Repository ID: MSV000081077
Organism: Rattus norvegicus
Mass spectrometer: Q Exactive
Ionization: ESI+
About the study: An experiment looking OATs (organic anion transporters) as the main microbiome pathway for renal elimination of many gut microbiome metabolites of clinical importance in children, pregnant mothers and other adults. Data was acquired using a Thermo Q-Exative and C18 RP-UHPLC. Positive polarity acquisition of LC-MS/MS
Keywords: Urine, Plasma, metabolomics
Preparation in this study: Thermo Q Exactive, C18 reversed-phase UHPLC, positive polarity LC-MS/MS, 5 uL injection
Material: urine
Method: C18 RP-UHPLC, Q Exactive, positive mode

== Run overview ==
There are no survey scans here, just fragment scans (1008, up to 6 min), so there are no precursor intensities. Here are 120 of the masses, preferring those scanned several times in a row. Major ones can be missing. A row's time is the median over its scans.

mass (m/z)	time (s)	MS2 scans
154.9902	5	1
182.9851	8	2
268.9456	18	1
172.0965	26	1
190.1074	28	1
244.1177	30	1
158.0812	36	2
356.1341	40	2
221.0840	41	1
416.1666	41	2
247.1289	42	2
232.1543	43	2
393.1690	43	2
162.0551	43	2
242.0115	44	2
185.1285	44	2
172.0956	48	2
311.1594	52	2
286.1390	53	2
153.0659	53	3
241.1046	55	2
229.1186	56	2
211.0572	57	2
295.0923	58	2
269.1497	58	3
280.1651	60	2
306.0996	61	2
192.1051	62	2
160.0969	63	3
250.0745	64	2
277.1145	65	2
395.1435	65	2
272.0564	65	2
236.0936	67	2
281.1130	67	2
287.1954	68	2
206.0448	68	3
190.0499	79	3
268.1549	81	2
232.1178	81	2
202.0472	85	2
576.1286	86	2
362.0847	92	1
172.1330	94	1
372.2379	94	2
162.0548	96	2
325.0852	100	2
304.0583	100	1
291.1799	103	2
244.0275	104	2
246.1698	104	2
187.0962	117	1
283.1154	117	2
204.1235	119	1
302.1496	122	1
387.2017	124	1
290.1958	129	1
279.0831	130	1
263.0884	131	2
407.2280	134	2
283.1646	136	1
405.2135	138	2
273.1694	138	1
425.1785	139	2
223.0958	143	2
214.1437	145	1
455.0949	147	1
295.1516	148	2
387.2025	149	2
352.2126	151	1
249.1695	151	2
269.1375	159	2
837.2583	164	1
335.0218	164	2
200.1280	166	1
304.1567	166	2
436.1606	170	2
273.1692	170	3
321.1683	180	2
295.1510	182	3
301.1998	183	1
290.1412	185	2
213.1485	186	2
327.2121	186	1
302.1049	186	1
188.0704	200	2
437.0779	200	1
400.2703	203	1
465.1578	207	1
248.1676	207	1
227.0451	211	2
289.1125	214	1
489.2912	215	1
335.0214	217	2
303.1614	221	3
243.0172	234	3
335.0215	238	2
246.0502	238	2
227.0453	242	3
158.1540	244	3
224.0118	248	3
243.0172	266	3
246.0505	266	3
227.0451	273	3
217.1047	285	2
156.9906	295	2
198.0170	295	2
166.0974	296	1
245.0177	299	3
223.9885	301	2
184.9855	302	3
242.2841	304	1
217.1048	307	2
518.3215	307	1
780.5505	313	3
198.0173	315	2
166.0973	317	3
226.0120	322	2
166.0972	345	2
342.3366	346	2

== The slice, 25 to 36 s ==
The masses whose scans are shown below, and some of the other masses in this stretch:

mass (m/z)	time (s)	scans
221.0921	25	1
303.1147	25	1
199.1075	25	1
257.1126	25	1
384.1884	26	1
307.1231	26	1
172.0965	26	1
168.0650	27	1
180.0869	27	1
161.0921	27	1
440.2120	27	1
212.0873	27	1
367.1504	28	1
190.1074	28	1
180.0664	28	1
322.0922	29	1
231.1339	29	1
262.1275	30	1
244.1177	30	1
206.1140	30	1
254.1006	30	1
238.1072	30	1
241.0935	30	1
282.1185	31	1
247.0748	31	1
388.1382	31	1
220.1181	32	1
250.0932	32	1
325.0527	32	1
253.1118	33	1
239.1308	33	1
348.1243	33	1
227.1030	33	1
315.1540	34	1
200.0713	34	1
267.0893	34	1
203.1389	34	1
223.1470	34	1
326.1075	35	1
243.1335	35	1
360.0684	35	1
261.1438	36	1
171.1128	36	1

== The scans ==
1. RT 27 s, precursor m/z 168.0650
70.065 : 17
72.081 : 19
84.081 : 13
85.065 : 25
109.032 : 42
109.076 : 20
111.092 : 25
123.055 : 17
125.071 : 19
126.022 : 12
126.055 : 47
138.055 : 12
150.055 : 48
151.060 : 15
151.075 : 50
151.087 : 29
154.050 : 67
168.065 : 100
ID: C8H10NO3+; most likely C8H9NO3 as [M+H]+. No structure assigned.

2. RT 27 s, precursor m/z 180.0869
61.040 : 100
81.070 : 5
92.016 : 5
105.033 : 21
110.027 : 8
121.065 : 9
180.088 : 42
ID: Best ion formula, uncertain: C7H10N5O+. Confidence 0.68.

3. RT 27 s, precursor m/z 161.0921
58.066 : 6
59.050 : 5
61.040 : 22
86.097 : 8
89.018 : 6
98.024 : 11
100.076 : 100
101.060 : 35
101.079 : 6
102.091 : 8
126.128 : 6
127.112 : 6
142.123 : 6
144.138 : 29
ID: Ion formula C6H13N2O3+; adduct and structure open. Possibly formed in the source. Confidence 1.00.
Peaks:
  102.091 C5H12NO+ (CHNO2 lost)
  101.060 C5H9O2+ (CH4N2O lost)
  100.076 C5H10NO+ (CH3NO2 lost)
  98.024 C4H4NO2+
  86.097 C5H12N+ (CHNO3 lost)
  59.050 C3H7O+
  58.066 C3H8N+

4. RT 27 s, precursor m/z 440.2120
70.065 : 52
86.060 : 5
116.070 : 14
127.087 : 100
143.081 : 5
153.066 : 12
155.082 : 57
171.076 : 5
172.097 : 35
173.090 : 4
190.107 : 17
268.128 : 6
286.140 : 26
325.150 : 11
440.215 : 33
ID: Tentatively NCC(=O)N1CCCC1C(=O)N1CC(O)CC1C(=O)NCC(=O)N1CCCC1C(=O)O or a related isomer (C19H29N5O7, [M+H]+). Confidence 0.68.
Peaks:
  440.215 C19H30N5O7+ (precursor)
  325.150 C14H21N4O5+
  286.140 C12H20N3O5+
  268.128 C12H18N3O4+
  190.107 C8H16NO4+
  172.097 C8H14NO3+
  171.076 C7H11N2O3+
  155.082 C7H11N2O2+
  153.066 C7H9N2O2+
  143.081 C6H11N2O2+
  127.087 C6H11N2O+
  116.070 C5H10NO2+
  86.060 C4H8NO+
  70.065 C4H8N+

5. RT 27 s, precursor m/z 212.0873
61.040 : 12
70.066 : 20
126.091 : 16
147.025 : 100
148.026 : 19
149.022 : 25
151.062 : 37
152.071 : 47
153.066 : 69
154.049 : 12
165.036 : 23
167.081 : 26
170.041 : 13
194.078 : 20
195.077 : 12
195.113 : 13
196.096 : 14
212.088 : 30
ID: Neutral losses: H2O to 194.078, C3H6 to 170.041. By mass alone: 126.091 C7H12NO+, 70.066 C4H8N+. Commonly read as 70.066 (proline immonium), though other structures fit. No formula scored well. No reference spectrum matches.

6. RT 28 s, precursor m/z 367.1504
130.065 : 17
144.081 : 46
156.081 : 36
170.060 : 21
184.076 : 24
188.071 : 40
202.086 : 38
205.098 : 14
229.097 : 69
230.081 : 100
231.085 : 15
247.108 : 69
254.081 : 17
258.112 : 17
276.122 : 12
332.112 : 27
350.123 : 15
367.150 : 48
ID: Likely 1-beta-D-Glucopyranosyl-L-tryptophan, NC(Cc1cn(C2OC(CO)C(O)C(O)C2O)c2ccccc12)C(=O)O or a close isomer (C17H22N2O7, [M+H]+). Confidence 0.75.
Peaks:
  367.150 C17H23N2O7+ (precursor)
  350.123 C17H20NO7+ (NH3 lost)
  332.112 C17H18NO6+ (H2O + NH3 lost)
  276.122 C15H18NO4+ (C2H5NO3 lost)
  258.112 C15H16NO3+
  254.081 C15H12NO3+
  247.108 C13H15N2O3+
  230.081 C13H12NO3+
  229.097 C13H13N2O2+
  205.098 C11H13N2O2+
  202.086 C12H12NO2+
  188.071 C11H10NO2+
  184.076 C12H10NO+
  170.060 C11H8NO+
  156.081 C11H10N+
  144.081 C10H10N+
  130.065 C9H8N+

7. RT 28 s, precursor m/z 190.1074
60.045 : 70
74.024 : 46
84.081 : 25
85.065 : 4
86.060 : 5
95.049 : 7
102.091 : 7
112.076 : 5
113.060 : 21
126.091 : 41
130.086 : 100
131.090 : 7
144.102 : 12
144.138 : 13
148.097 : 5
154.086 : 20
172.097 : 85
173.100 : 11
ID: Ion formula C8H16NO4+; adduct and structure open. Confidence 1.00. Class: Carboxylic acids and derivatives.
Peaks:
  172.097 C8H14NO3+ (H2O lost)
  154.086 C8H12NO2+ (2 H2O lost)
  148.097 C6H14NO3+ (C2H2O lost)
  144.102 C7H14NO2+ (CH2O2 lost)
  130.086 C6H12NO2+ (C2H4O2 lost)
  126.091 C7H12NO+ (CH2O2 + H2O lost)
  113.060 C6H9O2+ (C2H7NO2 lost)
  112.076 C6H10NO+ (C2H6O3 lost)
  102.091 C5H12NO+ (C3H4O3 lost)
  95.049 C6H7O+
  86.060 C4H8NO+
  85.065 C5H9O+
  84.081 C5H10N+
  74.024 C2H4NO2+
  60.045 C2H6NO+

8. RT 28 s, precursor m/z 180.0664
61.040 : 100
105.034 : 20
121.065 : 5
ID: Best ion formula, uncertain: C9H10NO3+. This scan alone may not settle the call. Some main peaks are unassigned, so the spectrum may be mixed.

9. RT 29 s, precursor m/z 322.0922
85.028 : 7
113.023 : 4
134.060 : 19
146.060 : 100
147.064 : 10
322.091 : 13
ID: Tentatively 8-Hydroxyquinoline glucuronide, O=C(O)C1OC(Oc2cccc3cccnc23)C(O)C(O)C1O or a related isomer (C15H15NO7, [M+H]+). Confidence 0.59. Class: Organooxygen compounds.
Peaks:
  322.091 C15H16NO7+ (precursor)
  146.060 C9H8NO+
  134.060 C8H8NO+
  113.023 C5H5O3+
  85.028 C4H5O2+

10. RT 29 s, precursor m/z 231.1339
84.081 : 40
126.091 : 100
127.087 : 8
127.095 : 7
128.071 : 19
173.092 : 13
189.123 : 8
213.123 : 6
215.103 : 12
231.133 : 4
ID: Likely N,N'-Diacetyl-lysine, CC(=O)NCCCCC(NC(C)=O)C(=O)O (C10H18N2O4, [M+H]+). Confidence 0.74. Class: Carboxylic acids and derivatives.
Peaks:
  231.133 C10H19N2O4+ (precursor)
  215.103 C9H15N2O4+ (CH4 lost)
  213.123 C10H17N2O3+ (H2O lost)
  189.123 C8H17N2O3+ (C2H2O lost)
  173.092 C7H13N2O3+ (C3H6O lost)
  128.071 C6H10NO2+
  127.087 C6H11N2O+
  126.091 C7H12NO+
  84.081 C5H10N+
Ranked candidates for C10H18N2O4 [M+H]+:
  N,N'-Diacetyl-lysine, CC(=O)NCCCCC(NC(C)=O)C(=O)O 74%
  none of these 26%

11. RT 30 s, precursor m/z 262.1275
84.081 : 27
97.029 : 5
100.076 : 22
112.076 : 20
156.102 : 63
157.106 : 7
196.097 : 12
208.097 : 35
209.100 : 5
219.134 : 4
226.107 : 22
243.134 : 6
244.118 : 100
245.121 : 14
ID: C11H20NO6+; most likely C11H19NO6 as [M+H]+. No structure assigned. Confidence 0.94. Class: Organooxygen compounds.
Peaks:
  244.118 C11H18NO5+ (H2O lost)
  226.107 C11H16NO4+ (2 H2O lost)
  208.097 C11H14NO3+ (3 H2O lost)
  196.097 C10H14NO3+
  156.102 C8H14NO2+
  112.076 C6H10NO+
  100.076 C5H10NO+
  97.029 C5H5O2+
  84.081 C5H10N+
Ranked candidates for C11H19NO6 [M+H]+:
  O=C1CCCCN1CC1(O)OC(CO)C(O)C1O (in silico) 12%
  CC1CCC(=O)N1CC1(O)OCC(O)C(O)C1O 7%
  O=C1CCCCN1CC1(O)OCC(O)C(O)C1O (in silico) 5%
  O=C1CCCCN1C1OC(CO)C(O)C(O)C1O 5%
  none of these 71%

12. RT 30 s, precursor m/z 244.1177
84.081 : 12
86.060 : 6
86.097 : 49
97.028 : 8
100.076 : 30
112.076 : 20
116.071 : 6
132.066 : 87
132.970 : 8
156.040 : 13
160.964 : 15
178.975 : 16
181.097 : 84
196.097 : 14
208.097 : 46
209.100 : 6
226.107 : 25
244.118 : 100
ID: Elutes with scan 11, and together they fit one molecule, C11H19NO6, as [M+H]+ there and [M+H-H2O]+ here. That would make the ion C11H18NO5+.
Peaks:
  244.118 C11H18NO5+ (precursor)
  226.107 C11H16NO4+ (H2O lost)
  208.097 C11H14NO3+ (2 H2O lost)
  196.097 C10H14NO3+ (CH4O2 lost)
  132.066 C5H10NO3+
  116.071 C5H10NO2+
  112.076 C6H10NO+
  100.076 C5H10NO+
  97.028 C5H5O2+
  86.097 C5H12N+
  86.060 C4H8NO+
  84.081 C5H10N+

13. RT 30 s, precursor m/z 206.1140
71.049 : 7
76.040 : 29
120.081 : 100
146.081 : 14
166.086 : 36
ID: By mass alone: 146.081 C6H12NO3+, 76.040 C2H6NO2+, 71.049 C4H7O+. No formula scored well. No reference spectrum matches.

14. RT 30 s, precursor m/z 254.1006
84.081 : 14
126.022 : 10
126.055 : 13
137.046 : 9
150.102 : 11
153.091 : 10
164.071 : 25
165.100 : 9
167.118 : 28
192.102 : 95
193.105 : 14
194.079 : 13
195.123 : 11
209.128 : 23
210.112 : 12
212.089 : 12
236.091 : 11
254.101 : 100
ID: Neutral losses: CO2 to 210.112, C2H4O2 to 194.079. By mass alone: 150.102 C8H12N3+, 137.046 C5H5N4O+, 126.055 C6H8NO2+, 84.081 C5H10N+. No formula scored well. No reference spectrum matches.

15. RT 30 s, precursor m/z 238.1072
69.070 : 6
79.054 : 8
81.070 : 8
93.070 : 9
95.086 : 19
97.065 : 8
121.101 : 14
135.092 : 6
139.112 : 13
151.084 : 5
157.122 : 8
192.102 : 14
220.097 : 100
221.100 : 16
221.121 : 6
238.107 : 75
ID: C12H16NO4+; most likely C12H15NO4 as [M+H]+. No structure assigned. Confidence 0.77.
Peaks:
  238.107 C12H16NO4+ (precursor)
  220.097 C12H14NO3+ (H2O lost)
  192.102 C11H14NO2+ (CH2O2 lost)
  139.112 C9H15O+ (C3HNO3 lost)
  121.101 C9H13+
  97.065 C6H9O+
  95.086 C7H11+
  93.070 C7H9+
  81.070 C6H9+
  79.054 C6H7+
  69.070 C5H9+

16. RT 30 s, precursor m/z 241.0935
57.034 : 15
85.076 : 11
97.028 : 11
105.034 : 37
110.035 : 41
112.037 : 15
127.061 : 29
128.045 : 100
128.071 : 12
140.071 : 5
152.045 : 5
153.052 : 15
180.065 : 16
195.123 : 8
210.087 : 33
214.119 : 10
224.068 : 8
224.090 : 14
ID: Ion formula C9H13N4O4+; adduct and structure open. Confidence 1.00.
Peaks:
  224.090 C9H12N4O3+•
  224.068 C9H10N3O4+ (NH3 lost)
  152.045 C6H6N3O2+ (C3H7NO2 lost)
  140.071 C7H10NO2+
  128.071 C6H10NO2+
  128.045 C4H6N3O2+
  127.061 C4H7N4O+
  110.035 C4H4N3O+
  105.034 C7H5O+
  97.028 C5H5O2+
  85.076 C4H9N2+
  57.034 C3H5O+

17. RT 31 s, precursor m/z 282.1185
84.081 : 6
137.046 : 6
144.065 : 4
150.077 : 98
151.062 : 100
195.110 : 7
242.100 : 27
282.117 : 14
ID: Best ion formula, uncertain: C11H16N5O4+. This scan alone may not settle the call. Confidence 0.71.
Peaks:
  282.117 C11H16N5O4+ (precursor)
  151.062 C6H7N4O+
  150.077 C6H8N5+
  144.065 C6H10NO3+
  137.046 C5H5N4O+
  84.081 C5H10N+

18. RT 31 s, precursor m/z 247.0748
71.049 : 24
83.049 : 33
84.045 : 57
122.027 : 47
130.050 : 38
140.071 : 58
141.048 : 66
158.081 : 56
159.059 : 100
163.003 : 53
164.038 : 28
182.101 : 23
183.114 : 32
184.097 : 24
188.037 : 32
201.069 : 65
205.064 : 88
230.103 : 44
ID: C9H15N2O4S+; most likely C9H14N2O4S as [M+H]+. No structure assigned. Confidence 0.83. Class: Carboxylic acids and derivatives.
Peaks:
  205.064 C7H13N2O3S+ (C2H2O lost)
  201.069 C8H13N2O2S+ (CH2O2 lost)
  188.037 C7H10NO3S+ (C2H5NO lost)
  184.097 C9H14NO3+ (HNOS lost)
  183.114 C9H15N2O2+ (O2S lost)
  164.038 C5H10NO3S+ (C4H5NO lost)
  159.059 C6H11N2OS+ (C3H4O3 lost)
  158.081 C7H12NO3+ (C2H3NOS lost)
  141.048 C6H9N2S+
  140.071 C7H10NO2+
  130.050 C5H8NO3+
  122.027 C3H8NO2S+
  84.045 C4H6NO+
  83.049 C5H7O+
  71.049 C4H7O+

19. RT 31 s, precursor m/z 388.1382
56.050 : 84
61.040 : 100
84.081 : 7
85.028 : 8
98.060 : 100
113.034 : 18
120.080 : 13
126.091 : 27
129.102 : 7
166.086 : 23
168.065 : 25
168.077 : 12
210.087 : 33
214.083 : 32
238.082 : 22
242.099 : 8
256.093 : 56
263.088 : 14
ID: By mass alone: 129.102 C6H13N2O+, 126.091 C7H12NO+, 120.080 C8H10N+, 113.034 C4H5N2O2+, 98.060 C5H8NO+, 85.028 C4H5O2+, 84.081 C5H10N+, 56.050 C3H6N+. No formula scored well. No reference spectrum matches.

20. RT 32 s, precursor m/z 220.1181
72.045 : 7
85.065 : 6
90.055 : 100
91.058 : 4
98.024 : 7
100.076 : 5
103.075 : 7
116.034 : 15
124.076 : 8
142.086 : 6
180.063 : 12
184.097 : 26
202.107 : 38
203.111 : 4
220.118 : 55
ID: [M+H]+ of pantothenic acid (C9H17NO5); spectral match. CC(C)(CO)C(O)C(=O)NCCC(=O)O. Class: Organooxygen compounds.
Peaks:
  220.118 C9H18NO5+ (precursor)
  202.107 C9H16NO4+ (H2O lost)
  184.097 C9H14NO3+ (2 H2O lost)
  142.086 C7H12NO2+ (C2H6O3 lost)
  124.076 C7H10NO+
  116.034 C4H6NO3+ (piece *C(=O)NCCC(=O)O)
  103.075 C5H11O2+ (piece *C(O)C(C)(C)CO)
  98.024 C4H4NO2+
  90.055 C3H8NO2+
  85.065 C5H9O+
  72.045 C3H6NO+

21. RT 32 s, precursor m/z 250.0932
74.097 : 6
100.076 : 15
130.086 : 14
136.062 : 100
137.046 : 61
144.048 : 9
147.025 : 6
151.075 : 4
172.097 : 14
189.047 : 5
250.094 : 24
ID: C10H12N5O3+; most likely C10H11N5O3 as [M+H]+. No structure assigned. Confidence 0.82.
Peaks:
  250.094 C10H12N5O3+ (precursor)
  137.046 C5H5N4O+
  136.062 C5H6N5+
Ranked candidates for C10H11N5O3 [M+H]+:
  Nc1ncnc2c1ncn2C1OC(CO)C2OC21 11%
  Nc1ncnc2c1ncn2C1C=C(O)C(CO)O1 (in silico) 7%
  Nc1ncnc2c1ncn2C1OC(CO)=CC1O 6%
  2-(6-aminopurin-9-yl)-5-methylideneoxolane-3,4-diol, C=C1OC(n2cnc3c(N)ncnc32)C(O)C1O 3%
  none of these 73%

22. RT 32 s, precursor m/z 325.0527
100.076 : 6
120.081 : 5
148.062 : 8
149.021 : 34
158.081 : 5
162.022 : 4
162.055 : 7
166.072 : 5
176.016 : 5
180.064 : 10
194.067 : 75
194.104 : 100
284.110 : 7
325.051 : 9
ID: Neutral losses: C6H8O6 to 149.021. By mass alone: 120.081 C8H10N+, 100.076 C5H10NO+. No formula scored well. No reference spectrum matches.

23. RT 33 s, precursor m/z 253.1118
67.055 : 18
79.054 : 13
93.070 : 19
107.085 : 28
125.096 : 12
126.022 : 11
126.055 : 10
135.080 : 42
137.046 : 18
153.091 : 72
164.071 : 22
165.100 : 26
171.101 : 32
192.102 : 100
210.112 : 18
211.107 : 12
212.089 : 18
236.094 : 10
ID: By mass alone: 137.046 C5H5N4O+, 135.080 C9H11O+, 125.096 C8H13O+, 107.085 C8H11+, 93.070 C7H9+, 79.054 C6H7+, 67.055 C5H7+. No formula scored well. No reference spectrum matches.

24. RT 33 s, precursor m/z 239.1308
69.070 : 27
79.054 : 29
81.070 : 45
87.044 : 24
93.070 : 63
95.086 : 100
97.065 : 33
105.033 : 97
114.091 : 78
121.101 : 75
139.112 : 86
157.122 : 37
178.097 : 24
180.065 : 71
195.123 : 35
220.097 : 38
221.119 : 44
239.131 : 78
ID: Neutral losses: H2O to 221.119. By mass alone: 121.101 C9H13+, 95.086 C7H11+, 93.070 C7H9+, 81.070 C6H9+, 79.054 C6H7+, 69.070 C5H9+. No formula scored well. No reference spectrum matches.

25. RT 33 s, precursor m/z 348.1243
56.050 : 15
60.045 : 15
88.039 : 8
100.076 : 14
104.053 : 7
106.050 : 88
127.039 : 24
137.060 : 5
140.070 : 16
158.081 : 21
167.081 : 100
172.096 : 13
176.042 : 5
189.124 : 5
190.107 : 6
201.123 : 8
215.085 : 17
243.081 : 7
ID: By mass alone: 158.081 C7H12NO3+, 127.039 C6H7O3+, 106.050 C3H8NO3+, 100.076 C5H10NO+, 88.039 C3H6NO2+, 60.045 C2H6NO+, 56.050 C3H6N+. No formula scored well. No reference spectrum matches.

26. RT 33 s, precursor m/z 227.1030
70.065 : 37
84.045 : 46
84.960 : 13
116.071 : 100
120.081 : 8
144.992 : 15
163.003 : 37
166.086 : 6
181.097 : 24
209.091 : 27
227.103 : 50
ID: Tentative: PyroGlu-Pro (C10H14N2O4, [M+H]+), O=C1CCC(C(=O)N2CCCC2C(=O)O)N1, or a close isomer. Class: Carboxylic acids and derivatives.
Peaks:
  227.103 C10H15N2O4+ (precursor)
  209.091 C10H13N2O3+ (H2O lost)
  181.097 C9H13N2O2+ (CH2O2 lost)
  166.086 C9H12NO2+ (CH3NO2 lost)
  120.081 C8H10N+
  116.071 C5H10NO2+
  84.045 C4H6NO+
  70.065 C4H8N+

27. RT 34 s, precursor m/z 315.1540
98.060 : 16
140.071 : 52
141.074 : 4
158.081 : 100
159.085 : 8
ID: Ion formula C14H23N2O6+; adduct and structure open. Confidence 0.96.
Peaks:
  158.081 C7H12NO3+
  140.071 C7H10NO2+
  98.060 C5H8NO+

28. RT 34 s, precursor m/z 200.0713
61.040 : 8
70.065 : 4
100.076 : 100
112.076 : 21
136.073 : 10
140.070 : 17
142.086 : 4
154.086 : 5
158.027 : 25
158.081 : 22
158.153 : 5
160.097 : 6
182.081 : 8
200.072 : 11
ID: Best ion formula, uncertain: C7H15NNaO2S+. This ion alone may not settle the call. Confidence 0.66.
Peaks:
  200.072 C7H15NNaO2S+ (precursor)
  142.086 C7H12NO2+
  136.073 C6H11NNaO+ (CH4OS lost)
  112.076 C6H10NO+
  100.076 C5H10NO+ (C2H5NaOS lost)
  70.065 C4H8N+

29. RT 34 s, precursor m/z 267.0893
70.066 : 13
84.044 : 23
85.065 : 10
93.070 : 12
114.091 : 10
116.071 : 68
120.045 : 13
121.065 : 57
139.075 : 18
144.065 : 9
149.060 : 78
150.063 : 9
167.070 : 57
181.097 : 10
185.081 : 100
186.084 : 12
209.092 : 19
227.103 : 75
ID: By mass alone: 121.065 C8H9O+, 114.091 C6H12NO+, 93.070 C7H9+, 85.065 C5H9O+, 84.044 C4H6NO+, 70.066 C4H8N+. Commonly read as 84.044 (glutamate or glutamine fragment), though other structures fit. No formula scored well. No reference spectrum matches.

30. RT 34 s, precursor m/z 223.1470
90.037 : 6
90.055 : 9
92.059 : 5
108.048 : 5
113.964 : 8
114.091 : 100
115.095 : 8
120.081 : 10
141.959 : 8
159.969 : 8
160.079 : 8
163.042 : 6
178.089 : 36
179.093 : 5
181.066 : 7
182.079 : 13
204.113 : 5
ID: Best ion formula, uncertain: C12H19N2O2+. Confidence 0.80.
Peaks:
  120.081 C8H10N+
  114.091 C6H12NO+
  90.055 C3H8NO2+

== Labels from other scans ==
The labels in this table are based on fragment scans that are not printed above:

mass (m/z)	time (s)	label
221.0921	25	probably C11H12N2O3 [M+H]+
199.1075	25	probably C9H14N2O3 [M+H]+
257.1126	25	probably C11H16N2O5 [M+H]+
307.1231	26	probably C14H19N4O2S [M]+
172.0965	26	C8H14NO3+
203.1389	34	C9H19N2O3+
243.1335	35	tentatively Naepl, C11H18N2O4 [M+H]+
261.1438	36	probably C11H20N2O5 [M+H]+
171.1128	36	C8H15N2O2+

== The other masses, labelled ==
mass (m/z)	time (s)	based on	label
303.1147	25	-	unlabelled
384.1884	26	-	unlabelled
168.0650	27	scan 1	probably C8H9NO3 [M+H]+
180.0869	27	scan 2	tentatively C7H10N5O+
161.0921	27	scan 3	C6H13N2O3+
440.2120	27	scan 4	tentatively NCC(=O)N1CCCC1C(=O)N1CC(O)CC1C(=O)NCC(=O)N1CCCC1C(=O)O or an isomer, C19H29N5O7 [M+H]+
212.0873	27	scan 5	unlabelled
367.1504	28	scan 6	likely 1-beta-D-Glucopyranosyl-L-tryptophan or an isomer, C17H22N2O7 [M+H]+
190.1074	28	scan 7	C8H16NO4+
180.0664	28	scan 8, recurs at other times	tentatively C9H10NO3+ (the spectrum may be mixed) (perhaps background, or a peak's tail)
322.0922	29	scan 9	tentatively 8-Hydroxyquinoline glucuronide or an isomer, C15H15NO7 [M+H]+
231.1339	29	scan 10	likely N,N'-Diacetyl-lysine, C10H18N2O4 [M+H]+
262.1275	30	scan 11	probably C11H19NO6 [M+H]+
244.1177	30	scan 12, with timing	probably [M+H-H2O]+ of the molecule that gives 262.1275 (C11H19NO6)
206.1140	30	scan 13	unlabelled
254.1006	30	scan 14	unlabelled
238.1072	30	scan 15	probably C12H15NO4 [M+H]+
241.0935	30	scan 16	C9H13N4O4+
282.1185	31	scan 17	tentatively C11H16N5O4+
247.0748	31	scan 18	probably C9H14N2O4S [M+H]+
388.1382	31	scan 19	unlabelled
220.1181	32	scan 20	putatively pantothenic acid, C9H17NO5 [M+H]+
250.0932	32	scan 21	probably C10H11N5O3 [M+H]+
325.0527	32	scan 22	unlabelled
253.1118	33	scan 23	unlabelled
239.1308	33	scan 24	unlabelled
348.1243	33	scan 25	unlabelled
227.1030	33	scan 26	tentatively PyroGlu-Pro or an isomer, C10H14N2O4 [M+H]+
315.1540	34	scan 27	C14H23N2O6+
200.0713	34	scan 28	tentatively C7H15NNaO2S+
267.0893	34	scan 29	unlabelled
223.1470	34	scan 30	tentatively C12H19N2O2+
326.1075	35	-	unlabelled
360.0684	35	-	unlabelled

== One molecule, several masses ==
- At 30 s, 2 masses probably come from one molecule, C11H19NO6: 262.1275 [M+H]+ and 244.1177 [M+H-H2O]+.